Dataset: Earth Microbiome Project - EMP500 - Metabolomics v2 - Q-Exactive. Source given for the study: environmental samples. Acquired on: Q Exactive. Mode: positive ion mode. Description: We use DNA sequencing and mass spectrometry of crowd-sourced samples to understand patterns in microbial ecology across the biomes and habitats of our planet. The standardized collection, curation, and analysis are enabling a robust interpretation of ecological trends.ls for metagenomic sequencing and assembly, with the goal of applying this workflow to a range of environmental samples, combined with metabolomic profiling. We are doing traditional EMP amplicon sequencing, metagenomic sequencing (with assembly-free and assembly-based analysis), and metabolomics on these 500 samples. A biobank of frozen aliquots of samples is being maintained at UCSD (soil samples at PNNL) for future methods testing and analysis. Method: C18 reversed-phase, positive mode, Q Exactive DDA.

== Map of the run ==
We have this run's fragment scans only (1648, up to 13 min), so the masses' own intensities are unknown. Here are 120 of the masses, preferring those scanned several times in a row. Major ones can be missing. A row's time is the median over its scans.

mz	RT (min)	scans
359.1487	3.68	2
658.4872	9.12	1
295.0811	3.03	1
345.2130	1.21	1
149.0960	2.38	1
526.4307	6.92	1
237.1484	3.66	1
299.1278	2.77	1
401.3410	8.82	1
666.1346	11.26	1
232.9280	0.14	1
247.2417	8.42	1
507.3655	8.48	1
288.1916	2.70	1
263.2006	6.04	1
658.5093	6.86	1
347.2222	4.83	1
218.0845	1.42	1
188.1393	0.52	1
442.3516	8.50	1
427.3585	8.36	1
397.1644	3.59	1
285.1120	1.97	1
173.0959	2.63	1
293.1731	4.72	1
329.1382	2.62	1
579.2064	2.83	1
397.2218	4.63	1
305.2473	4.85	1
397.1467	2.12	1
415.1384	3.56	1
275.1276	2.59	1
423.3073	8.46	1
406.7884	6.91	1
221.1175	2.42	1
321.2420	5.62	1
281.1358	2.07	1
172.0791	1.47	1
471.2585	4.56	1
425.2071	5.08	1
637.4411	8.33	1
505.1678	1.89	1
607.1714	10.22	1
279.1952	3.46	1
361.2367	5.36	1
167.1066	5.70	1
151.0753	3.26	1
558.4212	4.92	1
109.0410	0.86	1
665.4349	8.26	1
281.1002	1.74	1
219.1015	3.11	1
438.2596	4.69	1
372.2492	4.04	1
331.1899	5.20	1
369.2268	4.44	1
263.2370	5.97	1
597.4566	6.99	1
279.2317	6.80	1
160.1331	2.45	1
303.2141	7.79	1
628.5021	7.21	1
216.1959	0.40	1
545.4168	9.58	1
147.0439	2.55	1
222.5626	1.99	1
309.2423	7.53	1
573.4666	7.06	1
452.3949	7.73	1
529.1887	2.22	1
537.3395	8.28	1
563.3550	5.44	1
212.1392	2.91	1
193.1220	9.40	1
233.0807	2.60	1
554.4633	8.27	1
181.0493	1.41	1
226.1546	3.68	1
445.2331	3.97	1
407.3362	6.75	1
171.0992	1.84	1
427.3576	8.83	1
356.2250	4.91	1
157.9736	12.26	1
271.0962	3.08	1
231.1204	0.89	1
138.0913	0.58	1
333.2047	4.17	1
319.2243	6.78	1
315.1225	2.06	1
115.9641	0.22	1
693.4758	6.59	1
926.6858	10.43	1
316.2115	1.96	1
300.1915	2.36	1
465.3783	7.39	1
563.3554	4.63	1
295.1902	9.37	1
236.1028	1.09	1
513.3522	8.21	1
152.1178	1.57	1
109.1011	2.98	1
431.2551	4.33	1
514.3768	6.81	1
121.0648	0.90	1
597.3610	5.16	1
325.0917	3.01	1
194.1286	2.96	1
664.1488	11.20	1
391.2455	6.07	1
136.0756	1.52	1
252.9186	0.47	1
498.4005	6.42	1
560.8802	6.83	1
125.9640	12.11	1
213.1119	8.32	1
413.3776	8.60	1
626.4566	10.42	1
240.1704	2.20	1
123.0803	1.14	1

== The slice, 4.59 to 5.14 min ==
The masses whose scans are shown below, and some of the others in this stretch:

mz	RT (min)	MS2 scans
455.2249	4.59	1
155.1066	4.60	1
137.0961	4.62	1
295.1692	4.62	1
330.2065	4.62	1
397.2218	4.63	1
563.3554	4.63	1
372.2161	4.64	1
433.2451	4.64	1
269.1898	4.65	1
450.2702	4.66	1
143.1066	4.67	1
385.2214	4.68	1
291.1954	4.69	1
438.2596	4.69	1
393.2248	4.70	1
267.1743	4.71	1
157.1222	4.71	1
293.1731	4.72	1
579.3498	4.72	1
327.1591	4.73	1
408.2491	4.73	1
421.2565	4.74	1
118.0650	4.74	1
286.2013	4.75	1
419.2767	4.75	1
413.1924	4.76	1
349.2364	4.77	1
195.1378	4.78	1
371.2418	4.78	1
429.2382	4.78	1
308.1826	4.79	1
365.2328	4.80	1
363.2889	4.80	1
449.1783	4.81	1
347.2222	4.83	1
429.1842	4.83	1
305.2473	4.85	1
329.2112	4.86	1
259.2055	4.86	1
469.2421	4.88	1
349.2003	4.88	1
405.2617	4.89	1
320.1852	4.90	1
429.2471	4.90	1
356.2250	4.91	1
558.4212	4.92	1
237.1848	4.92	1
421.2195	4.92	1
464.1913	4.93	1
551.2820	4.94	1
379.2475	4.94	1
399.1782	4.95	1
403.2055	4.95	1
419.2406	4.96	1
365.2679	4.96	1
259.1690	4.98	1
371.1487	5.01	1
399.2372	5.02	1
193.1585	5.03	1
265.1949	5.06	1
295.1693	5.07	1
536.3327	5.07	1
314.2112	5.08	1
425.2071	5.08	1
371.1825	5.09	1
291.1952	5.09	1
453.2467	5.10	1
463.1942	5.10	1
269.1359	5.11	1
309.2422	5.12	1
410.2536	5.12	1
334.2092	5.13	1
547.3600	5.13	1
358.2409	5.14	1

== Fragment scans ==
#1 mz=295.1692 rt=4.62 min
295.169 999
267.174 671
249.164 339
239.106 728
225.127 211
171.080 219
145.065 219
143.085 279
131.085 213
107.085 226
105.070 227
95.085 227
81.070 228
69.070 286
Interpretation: Composition C20H23O2+; not identified further. Confidence 1.00.
Peak assignments: 69.070 C5H9+; 81.070 C6H9+; 95.085 C7H11+; 105.070 C8H9+; 107.085 C8H11+; 131.085 C10H11+; 143.085 C11H11+; 145.065 C10H9O+; 171.080 C12H11O+; 225.127 C16H17O+ (C4H6O lost); 239.106 C16H15O2+ (C4H8 lost); 249.164 C19H21+ (CH2O2 lost); 267.174 C19H23O+ (CO lost); 295.169 C20H23O2+ precursor

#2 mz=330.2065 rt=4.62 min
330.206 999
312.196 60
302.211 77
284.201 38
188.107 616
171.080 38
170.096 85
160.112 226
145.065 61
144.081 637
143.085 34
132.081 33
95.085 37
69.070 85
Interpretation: Composition C20H28NO3+; not identified further. Confidence 0.99.
Peak assignments: 69.070 C5H9+; 95.085 C7H11+; 132.081 C9H10N+; 143.085 C11H11+; 144.081 C10H10N+; 145.065 C10H9O+; 160.112 C11H14N+; 170.096 C12H12N+; 171.080 C12H11O+; 188.107 C12H14NO+; 284.201 C19H26NO+ (CH2O2 lost); 302.211 C19H28NO2+ (CO lost); 312.196 C20H26NO2+ (H2O lost); 330.206 C20H28NO3+ precursor

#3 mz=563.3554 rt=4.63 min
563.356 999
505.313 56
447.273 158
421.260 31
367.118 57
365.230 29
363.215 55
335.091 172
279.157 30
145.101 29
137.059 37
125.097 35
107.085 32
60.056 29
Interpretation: Ion formula probably C30H52NaO8+.

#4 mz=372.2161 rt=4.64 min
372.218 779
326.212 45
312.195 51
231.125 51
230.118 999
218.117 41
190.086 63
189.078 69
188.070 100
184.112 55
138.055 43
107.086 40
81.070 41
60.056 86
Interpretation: Composition C22H30NO4+; not identified further. Confidence 1.00.
Peak assignments: 81.070 C6H9+; 107.086 C8H11+; 138.055 C7H8NO2+; 184.112 C13H14N+; 188.070 C11H10NO2+; 190.086 C11H12NO2+; 218.117 C13H16NO2+; 230.118 C14H16NO2+; 312.195 C20H26NO2+ (C2H4O2 lost); 326.212 C21H28NO2+ (CH2O2 lost); 372.218 C22H30NO4+ precursor

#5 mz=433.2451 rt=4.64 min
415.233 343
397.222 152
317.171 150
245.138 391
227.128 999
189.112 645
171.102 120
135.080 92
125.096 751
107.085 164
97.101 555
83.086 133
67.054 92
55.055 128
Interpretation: Likely magnesium adduct ion: MgC18H39N3O5S+. Confidence 0.54.

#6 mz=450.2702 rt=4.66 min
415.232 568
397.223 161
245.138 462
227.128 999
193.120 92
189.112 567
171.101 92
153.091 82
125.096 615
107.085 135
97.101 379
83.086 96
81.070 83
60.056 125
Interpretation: Ion formula probably C21H40NO9+.
Peak assignments: 81.070 C6H9+; 83.086 C6H11+; 97.101 C7H13+; 107.085 C8H11+; 125.096 C8H13O+; 153.091 C9H13O2+; 171.101 C9H15O3+; 189.112 C9H17O4+; 227.128 C12H19O4+; 245.138 C12H21O5+; 397.223 C21H33O7+ (2 H2O + NH3 lost); 415.232 C21H35O8+ (H2O + NH3 lost)

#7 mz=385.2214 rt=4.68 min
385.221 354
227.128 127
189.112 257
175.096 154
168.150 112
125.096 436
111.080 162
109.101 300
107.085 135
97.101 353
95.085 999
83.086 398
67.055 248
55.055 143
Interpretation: Ion formula probably C20H33O7+. Another ion of the same compound would help confirm this. Confidence 0.79.
Peak assignments: 55.055 C4H7+; 67.055 C5H7+; 83.086 C6H11+; 95.085 C7H11+; 97.101 C7H13+; 107.085 C8H11+; 109.101 C8H13+; 111.080 C7H11O+; 125.096 C8H13O+; 175.096 C8H15O4+; 189.112 C9H17O4+; 227.128 C12H19O4+; 385.221 C20H33O7+ precursor

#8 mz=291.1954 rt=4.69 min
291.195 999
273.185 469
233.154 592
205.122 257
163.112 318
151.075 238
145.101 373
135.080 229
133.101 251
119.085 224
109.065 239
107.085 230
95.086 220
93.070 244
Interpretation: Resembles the [M+H-2H2O]+ spectrum of Dihydroartemisinin (CC1CCC2C(C)C(O)OC3OC4(C)CCC1C32OO4, m/z 249.1485); the precursor differs by +C3H6. Ion formula C18H27O3+. The link is tentative.
Peak assignments: 93.070 C7H9+; 95.086 C7H11+; 107.085 C8H11+; 109.065 C7H9O+; 119.085 C9H11+; 133.101 C10H13+; 135.080 C9H11O+; 145.101 C11H13+; 151.075 C9H11O2+; 163.112 C11H15O+; 233.154 C15H21O2+ (C3H6O lost); 273.185 C18H25O2+ (H2O lost); 291.195 C18H27O3+ precursor

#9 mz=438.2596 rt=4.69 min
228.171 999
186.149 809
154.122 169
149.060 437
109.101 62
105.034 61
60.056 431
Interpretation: Ion formula probably C22H36N3O6+. Confidence 0.51.
Peak assignments: 105.034 C7H5O+; 109.101 C8H13+; 149.060 C9H9O2+; 154.122 C9H16NO+; 186.149 C10H20NO2+; 228.171 C11H22N3O2+

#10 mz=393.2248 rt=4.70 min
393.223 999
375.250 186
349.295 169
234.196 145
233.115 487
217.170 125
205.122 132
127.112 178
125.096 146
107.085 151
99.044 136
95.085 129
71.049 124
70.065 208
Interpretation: Fragments with one fitting formula: 127.112 C8H15O+, 125.096 C8H13O+, 107.085 C8H11+, 99.044 C5H7O2+, 95.085 C7H11+, 71.049 C4H7O+, 70.065 C4H8N+.

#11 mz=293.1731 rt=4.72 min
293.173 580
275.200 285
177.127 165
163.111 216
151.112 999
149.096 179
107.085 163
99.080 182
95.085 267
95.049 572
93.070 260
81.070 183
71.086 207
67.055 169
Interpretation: Ion C17H25O4+, likely [M+H]+ of C17H24O4; structure open. Confidence 0.74.
Peak assignments: 67.055 C5H7+; 71.086 C5H11+; 81.070 C6H9+; 93.070 C7H9+; 95.049 C6H7O+; 95.085 C7H11+; 99.080 C6H11O+; 107.085 C8H11+; 149.096 C10H13O+; 151.112 C10H15O+; 163.111 C11H15O+; 177.127 C12H17O+; 293.173 C17H25O4+ precursor

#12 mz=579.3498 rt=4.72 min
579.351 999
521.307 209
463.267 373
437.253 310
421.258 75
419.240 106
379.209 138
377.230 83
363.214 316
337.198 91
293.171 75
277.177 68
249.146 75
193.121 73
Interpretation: Not annotated.

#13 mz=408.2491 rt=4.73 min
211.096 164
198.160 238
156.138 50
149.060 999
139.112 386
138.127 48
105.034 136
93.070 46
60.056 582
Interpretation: Ion formula probably C21H34N3O5+. Confidence 0.63.
Peak assignments: 93.070 C7H9+; 105.034 C7H5O+; 138.127 C9H16N+; 139.112 C9H15O+; 149.060 C9H9O2+; 156.138 C9H18NO+; 198.160 C10H20N3O+; 211.096 C11H15O4+

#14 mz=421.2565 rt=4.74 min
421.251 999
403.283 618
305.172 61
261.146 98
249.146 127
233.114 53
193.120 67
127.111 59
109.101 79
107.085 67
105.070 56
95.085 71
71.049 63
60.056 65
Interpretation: Fragments with one fitting formula: 127.111 C8H15O+, 109.101 C8H13+, 107.085 C8H11+, 105.070 C8H9+, 95.085 C7H11+, 71.049 C4H7O+.

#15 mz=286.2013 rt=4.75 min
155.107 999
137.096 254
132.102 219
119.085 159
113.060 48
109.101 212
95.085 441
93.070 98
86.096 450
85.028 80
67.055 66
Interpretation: Composition C15H28NO4+; not identified further. Confidence 1.00. Class: Carboxylic acids and derivatives.
Peak assignments: 67.055 C5H7+; 85.028 C4H5O2+; 86.096 C5H12N+; 93.070 C7H9+; 95.085 C7H11+; 109.101 C8H13+; 113.060 C6H9O2+; 119.085 C9H11+; 132.102 C6H14NO2+; 137.096 C9H13O+; 155.107 C9H15O2+

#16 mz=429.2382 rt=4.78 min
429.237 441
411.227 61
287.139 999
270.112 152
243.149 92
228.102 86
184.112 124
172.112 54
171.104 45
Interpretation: Composition C24H33N2O5+; not identified further. Confidence 0.99.
Peak assignments: 172.112 C12H14N+; 184.112 C13H14N+; 228.102 C14H14NO2+; 243.149 C15H19N2O+; 270.112 C16H16NO3+; 287.139 C16H19N2O3+; 411.227 C24H31N2O4+ (H2O lost); 429.237 C24H33N2O5+ precursor

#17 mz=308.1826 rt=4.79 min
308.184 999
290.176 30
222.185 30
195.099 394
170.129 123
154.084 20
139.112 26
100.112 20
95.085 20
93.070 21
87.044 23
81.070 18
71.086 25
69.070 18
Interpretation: Fragments with one fitting formula: 170.129 C8H16N3O+, 139.112 C9H15O+, 100.112 C6H14N+, 95.085 C7H11+, 93.070 C7H9+, 87.044 C4H7O2+, 71.086 C5H11+.

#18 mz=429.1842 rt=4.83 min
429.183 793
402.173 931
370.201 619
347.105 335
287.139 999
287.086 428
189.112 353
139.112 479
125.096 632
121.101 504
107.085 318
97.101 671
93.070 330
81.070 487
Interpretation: Losses from the precursor: HCN to 402.173. Ranked ion formulas (unconfirmed): C23H29N2O4S+ 0.90. Top candidate: [M+H]+ of C23H28N2O4S. Under C23H29N2O4S+: fragment formulas: 402.173 C22H28NO4S+, 370.201 C22H28NO4+, 347.105 C17H19N2O4S+, 287.139 C16H19N2O3+, 189.112 C9H17O4+, 139.112 C9H15O+, 125.096 C8H13O+, 121.101 C9H13+, 107.085 C8H11+, 97.101 C7H13+, 93.070 C7H9+, 81.070 C6H9+.

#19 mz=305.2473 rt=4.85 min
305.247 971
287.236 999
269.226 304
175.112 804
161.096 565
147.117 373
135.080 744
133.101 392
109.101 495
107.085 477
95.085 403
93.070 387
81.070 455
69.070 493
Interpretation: Composition C20H33O2+; not identified further. Confidence 1.00.
Possible structures for C20H32O2 [M+H]+ (probability): 0.06 C=C1C(O)CC(C(C)CCCC(C)C)C(=O)C2C(C)=CCC12; 0.05 isodictyohemiacetal, CC(C)=CCCC(C)C1CCC(C)=CCC=C2COC(O)C21; 0.89 other
Peak assignments: 69.070 C5H9+; 81.070 C6H9+; 93.070 C7H9+; 95.085 C7H11+; 107.085 C8H11+; 109.101 C8H13+; 133.101 C10H13+; 135.080 C9H11O+; 147.117 C11H15+; 161.096 C11H13O+; 175.112 C12H15O+; 269.226 C20H29+ (2 H2O lost); 287.236 C20H31O+ (H2O lost); 305.247 C20H33O2+ precursor

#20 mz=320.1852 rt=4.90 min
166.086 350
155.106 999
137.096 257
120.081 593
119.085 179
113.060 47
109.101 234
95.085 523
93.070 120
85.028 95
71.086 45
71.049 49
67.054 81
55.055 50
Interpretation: Ion C18H26NO4+, likely [M+H]+ of C18H25NO4; structure open. Confidence 0.93. Class: Carboxylic acids and derivatives.
Peak assignments: 55.055 C4H7+; 67.054 C5H7+; 71.049 C4H7O+; 71.086 C5H11+; 85.028 C4H5O2+; 93.070 C7H9+; 95.085 C7H11+; 109.101 C8H13+; 113.060 C6H9O2+; 119.085 C9H11+; 120.081 C8H10N+; 137.096 C9H13O+; 155.106 C9H15O2+; 166.086 C9H12NO2+

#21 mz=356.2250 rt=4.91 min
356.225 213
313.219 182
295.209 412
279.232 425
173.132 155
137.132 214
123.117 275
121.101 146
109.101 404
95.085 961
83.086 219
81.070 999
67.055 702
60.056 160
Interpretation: Composition C19H34NO3S+; not identified further. Confidence 0.97.
Peak assignments: 67.055 C5H7+; 81.070 C6H9+; 83.086 C6H11+; 95.085 C7H11+; 109.101 C8H13+; 121.101 C9H13+; 123.117 C9H15+; 137.132 C10H17+; 173.132 C13H17+; 279.232 C18H31O2+ (CH3NOS lost); 295.209 C18H31OS+ (CH3NO2 lost); 313.219 C18H33O2S+ (HNCO lost); 356.225 C19H34NO3S+ precursor

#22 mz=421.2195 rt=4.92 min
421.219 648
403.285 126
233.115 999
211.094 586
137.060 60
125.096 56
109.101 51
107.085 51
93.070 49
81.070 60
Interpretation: Ion C21H34NaO7+, likely [M+Na]+ of C21H34O7; structure open. Confidence 0.94.
Peak assignments: 81.070 C6H9+; 93.070 C7H9+; 107.085 C8H11+; 109.101 C8H13+; 125.096 C8H13O+; 137.060 C8H9O2+; 211.094 C9H16NaO4+; 233.115 C12H18NaO3+; 421.219 C21H34NaO7+ precursor

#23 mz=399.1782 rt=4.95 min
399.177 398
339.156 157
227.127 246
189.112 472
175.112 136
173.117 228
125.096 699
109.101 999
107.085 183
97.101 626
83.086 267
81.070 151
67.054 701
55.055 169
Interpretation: Losses from the precursor: C2H4O2 to 339.156. Fragments with one fitting formula: 173.117 C9H17O3+, 125.096 C8H13O+, 109.101 C8H13+, 107.085 C8H11+, 97.101 C7H13+, 83.086 C6H11+, 81.070 C6H9+, 67.054 C5H7+, 55.055 C4H7+. Ranked ion formulas (unconfirmed): C16H32O9P+ 0.13.

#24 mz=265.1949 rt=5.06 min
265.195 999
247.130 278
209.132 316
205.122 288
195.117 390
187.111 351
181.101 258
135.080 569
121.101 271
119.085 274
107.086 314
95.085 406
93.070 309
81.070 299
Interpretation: Composition C20H25+; not identified further. Confidence 0.96.
Peak assignments: 81.070 C6H9+; 93.070 C7H9+; 95.085 C7H11+; 107.086 C8H11+; 119.085 C9H11+; 121.101 C9H13+; 181.101 C14H13+ (C6H12 lost); 195.117 C15H15+ (C5H10 lost); 209.132 C16H17+ (C4H8 lost); 265.195 C20H25+ precursor

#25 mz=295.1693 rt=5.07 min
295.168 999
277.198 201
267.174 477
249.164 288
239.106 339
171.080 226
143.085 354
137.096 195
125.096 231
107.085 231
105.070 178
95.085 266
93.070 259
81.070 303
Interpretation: Composition C20H23O2+; not identified further. Confidence 1.00.
Peak assignments: 81.070 C6H9+; 93.070 C7H9+; 95.085 C7H11+; 105.070 C8H9+; 107.085 C8H11+; 125.096 C8H13O+; 137.096 C9H13O+; 143.085 C11H11+; 171.080 C12H11O+; 239.106 C16H15O2+ (C4H8 lost); 249.164 C19H21+ (CH2O2 lost); 267.174 C19H23O+ (CO lost); 295.168 C20H23O2+ precursor

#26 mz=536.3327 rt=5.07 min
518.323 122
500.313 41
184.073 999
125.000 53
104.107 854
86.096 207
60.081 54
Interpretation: A weak lead: LPC 18:2;O, C26H50NO8P, [M+H]+. Confidence 0.95.
Peak assignments: 60.081 C3H10N+; 86.096 C5H12N+; 104.107 C5H14NO+; 125.000 C2H6O4P+; 184.073 C5H15NO4P+; 500.313 C26H47NO6P+ (2 H2O lost); 518.323 C26H49NO7P+ (H2O lost)

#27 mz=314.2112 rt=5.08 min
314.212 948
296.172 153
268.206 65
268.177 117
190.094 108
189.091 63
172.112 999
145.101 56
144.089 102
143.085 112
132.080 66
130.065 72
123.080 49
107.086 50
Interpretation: Composition C20H28NO2+; not identified further. Confidence 0.99.
Peak assignments: 107.086 C8H11+; 123.080 C8H11O+; 130.065 C9H8N+; 132.080 C9H10N+; 143.085 C11H11+; 145.101 C11H13+; 172.112 C12H14N+; 189.091 C12H13O2+; 268.206 C19H26N+ (CH2O2 lost); 314.212 C20H28NO2+ precursor

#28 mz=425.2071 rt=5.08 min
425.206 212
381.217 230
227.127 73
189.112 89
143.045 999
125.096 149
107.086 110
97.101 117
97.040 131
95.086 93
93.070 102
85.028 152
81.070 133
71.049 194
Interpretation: Losses from the precursor: CO2 to 381.217. Ranked ion formulas (unconfirmed): C24H29N2O5+ 0.79. Top candidate: [M+H]+ of C24H28N2O5. Under C24H29N2O5+: peaks explained: 381.217 C23H29N2O3+, 227.127 C12H19O4+, 189.112 C9H17O4+, 143.045 C5H7N2O3+, 125.096 C8H13O+, 107.086 C8H11+, 97.101 C7H13+, 97.040 C4H5N2O+, 95.086 C7H11+, 93.070 C7H9+, 85.028 C4H5O2+, 81.070 C6H9+, 71.049 C4H7O+.

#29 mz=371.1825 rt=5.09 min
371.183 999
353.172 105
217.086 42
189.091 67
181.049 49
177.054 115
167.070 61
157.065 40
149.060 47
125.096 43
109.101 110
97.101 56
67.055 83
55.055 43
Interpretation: Ion C20H28NaO5+, likely [M+Na]+ of C20H28O5; structure open. Confidence 0.85.
Peak assignments: 55.055 C4H7+; 67.055 C5H7+; 97.101 C7H13+; 109.101 C8H13+; 125.096 C8H13O+; 149.060 C9H9O2+; 157.065 C11H9O+; 167.070 C9H11O3+; 177.054 C10H9O3+; 181.049 C9H9O4+; 189.091 C12H13O2+; 217.086 C13H13O3+; 353.172 C20H26NaO4+ (H2O lost); 371.183 C20H28NaO5+ precursor

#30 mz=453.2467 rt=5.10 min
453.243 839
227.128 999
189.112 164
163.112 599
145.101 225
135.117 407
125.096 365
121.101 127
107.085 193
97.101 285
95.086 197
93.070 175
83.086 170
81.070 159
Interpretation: The ion at 227.128 would be the monomer if this is a proton-bound dimer. Fragments with one fitting formula: 163.112 C11H15O+, 145.101 C11H13+, 135.117 C10H15+, 125.096 C8H13O+, 121.101 C9H13+, 107.085 C8H11+, 97.101 C7H13+, 95.086 C7H11+, 93.070 C7H9+, 83.086 C6H11+, 81.070 C6H9+. Ranked ion formulas (unconfirmed): C24H37O8+ 0.26.

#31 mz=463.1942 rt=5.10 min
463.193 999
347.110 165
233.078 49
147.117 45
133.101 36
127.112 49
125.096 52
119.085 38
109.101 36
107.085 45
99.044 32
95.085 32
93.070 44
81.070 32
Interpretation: Fragments with one fitting formula: 147.117 C11H15+, 133.101 C10H13+, 127.112 C8H15O+, 125.096 C8H13O+, 119.085 C9H11+, 109.101 C8H13+, 107.085 C8H11+, 99.044 C5H7O2+, 95.085 C7H11+, 93.070 C7H9+, 81.070 C6H9+.

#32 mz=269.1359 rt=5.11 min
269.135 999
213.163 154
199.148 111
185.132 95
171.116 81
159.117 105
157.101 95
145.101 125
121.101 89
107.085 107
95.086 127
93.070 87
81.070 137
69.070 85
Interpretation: Ion formula probably C12H22NaO5+. This spectrum alone may not be enough to confirm it. Confidence 0.74.
Peak assignments: 69.070 C5H9+; 81.070 C6H9+; 93.070 C7H9+; 95.086 C7H11+; 107.085 C8H11+; 121.101 C9H13+; 145.101 C11H13+; 269.135 C12H22NaO5+ precursor

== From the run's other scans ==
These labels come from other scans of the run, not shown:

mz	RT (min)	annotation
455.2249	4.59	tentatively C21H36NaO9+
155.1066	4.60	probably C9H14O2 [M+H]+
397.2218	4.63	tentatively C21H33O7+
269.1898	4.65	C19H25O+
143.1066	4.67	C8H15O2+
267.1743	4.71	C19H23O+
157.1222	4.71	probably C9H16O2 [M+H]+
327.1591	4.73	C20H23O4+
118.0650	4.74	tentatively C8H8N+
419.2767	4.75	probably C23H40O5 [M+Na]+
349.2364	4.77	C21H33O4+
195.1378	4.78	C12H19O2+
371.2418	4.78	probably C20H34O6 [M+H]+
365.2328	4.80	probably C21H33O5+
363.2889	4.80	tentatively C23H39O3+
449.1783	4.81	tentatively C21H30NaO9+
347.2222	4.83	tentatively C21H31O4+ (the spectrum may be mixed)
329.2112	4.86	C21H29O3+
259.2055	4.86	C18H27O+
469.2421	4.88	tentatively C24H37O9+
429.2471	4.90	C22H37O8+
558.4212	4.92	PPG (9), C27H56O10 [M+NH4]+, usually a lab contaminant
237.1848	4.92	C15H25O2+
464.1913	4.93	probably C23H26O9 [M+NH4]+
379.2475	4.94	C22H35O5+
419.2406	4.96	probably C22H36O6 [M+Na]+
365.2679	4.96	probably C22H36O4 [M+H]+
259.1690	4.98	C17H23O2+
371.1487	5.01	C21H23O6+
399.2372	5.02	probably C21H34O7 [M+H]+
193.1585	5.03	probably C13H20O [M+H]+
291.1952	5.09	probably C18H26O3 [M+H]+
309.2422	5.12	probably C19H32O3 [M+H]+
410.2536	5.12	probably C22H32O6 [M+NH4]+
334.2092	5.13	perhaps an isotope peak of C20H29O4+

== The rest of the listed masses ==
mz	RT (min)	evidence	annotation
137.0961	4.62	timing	probably [M+H-H2O]+ of the molecule that gives 155.1066 (C9H14O2)
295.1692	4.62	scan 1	C20H23O2+
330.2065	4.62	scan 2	C20H28NO3+
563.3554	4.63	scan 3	tentatively C30H52NaO8+
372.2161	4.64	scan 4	C22H30NO4+
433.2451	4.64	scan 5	probably a magnesium adduct ion
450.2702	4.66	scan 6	tentatively C21H40NO9+
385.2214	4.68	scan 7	tentatively C20H33O7+
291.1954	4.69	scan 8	C18H27O3+
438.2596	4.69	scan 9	tentatively C22H36N3O6+
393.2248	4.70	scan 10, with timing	probably [M+Na]+ of the molecule that gives 371.2418 (C20H34O6)
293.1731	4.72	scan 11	probably C17H24O4 [M+H]+
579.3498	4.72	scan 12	not assigned
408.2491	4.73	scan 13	tentatively C21H34N3O5+
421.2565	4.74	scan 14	not assigned
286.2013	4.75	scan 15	C15H28NO4+
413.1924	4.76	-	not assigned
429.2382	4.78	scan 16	C24H33N2O5+
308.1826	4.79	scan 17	not assigned
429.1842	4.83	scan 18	not assigned
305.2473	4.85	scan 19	C20H33O2+
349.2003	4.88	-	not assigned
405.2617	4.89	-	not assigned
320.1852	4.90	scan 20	probably C18H25NO4 [M+H]+
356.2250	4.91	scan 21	C19H34NO3S+
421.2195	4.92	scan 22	probably C21H34O7 [M+Na]+
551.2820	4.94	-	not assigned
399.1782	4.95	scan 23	not assigned
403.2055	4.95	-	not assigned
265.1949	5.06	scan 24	C20H25+
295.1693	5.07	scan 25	C20H23O2+
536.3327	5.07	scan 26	tentatively LPC 18:2;O, C26H50NO8P [M+H]+
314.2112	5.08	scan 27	C20H28NO2+
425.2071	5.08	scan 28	not assigned
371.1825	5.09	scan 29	probably C20H28O5 [M+Na]+
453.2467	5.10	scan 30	not assigned
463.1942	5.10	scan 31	not assigned
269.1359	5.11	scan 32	tentatively C12H22NaO5+
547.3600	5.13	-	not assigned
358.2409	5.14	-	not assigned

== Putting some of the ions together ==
- At 4.60 min, 2 masses probably come from one molecule, C9H14O2: 155.1066 [M+H]+ and 137.0961 [M+H-H2O]+.
- At 4.78 min, 2 masses probably come from one molecule, C20H34O6: 371.2418 [M+H]+ and 393.2248 [M+Na]+.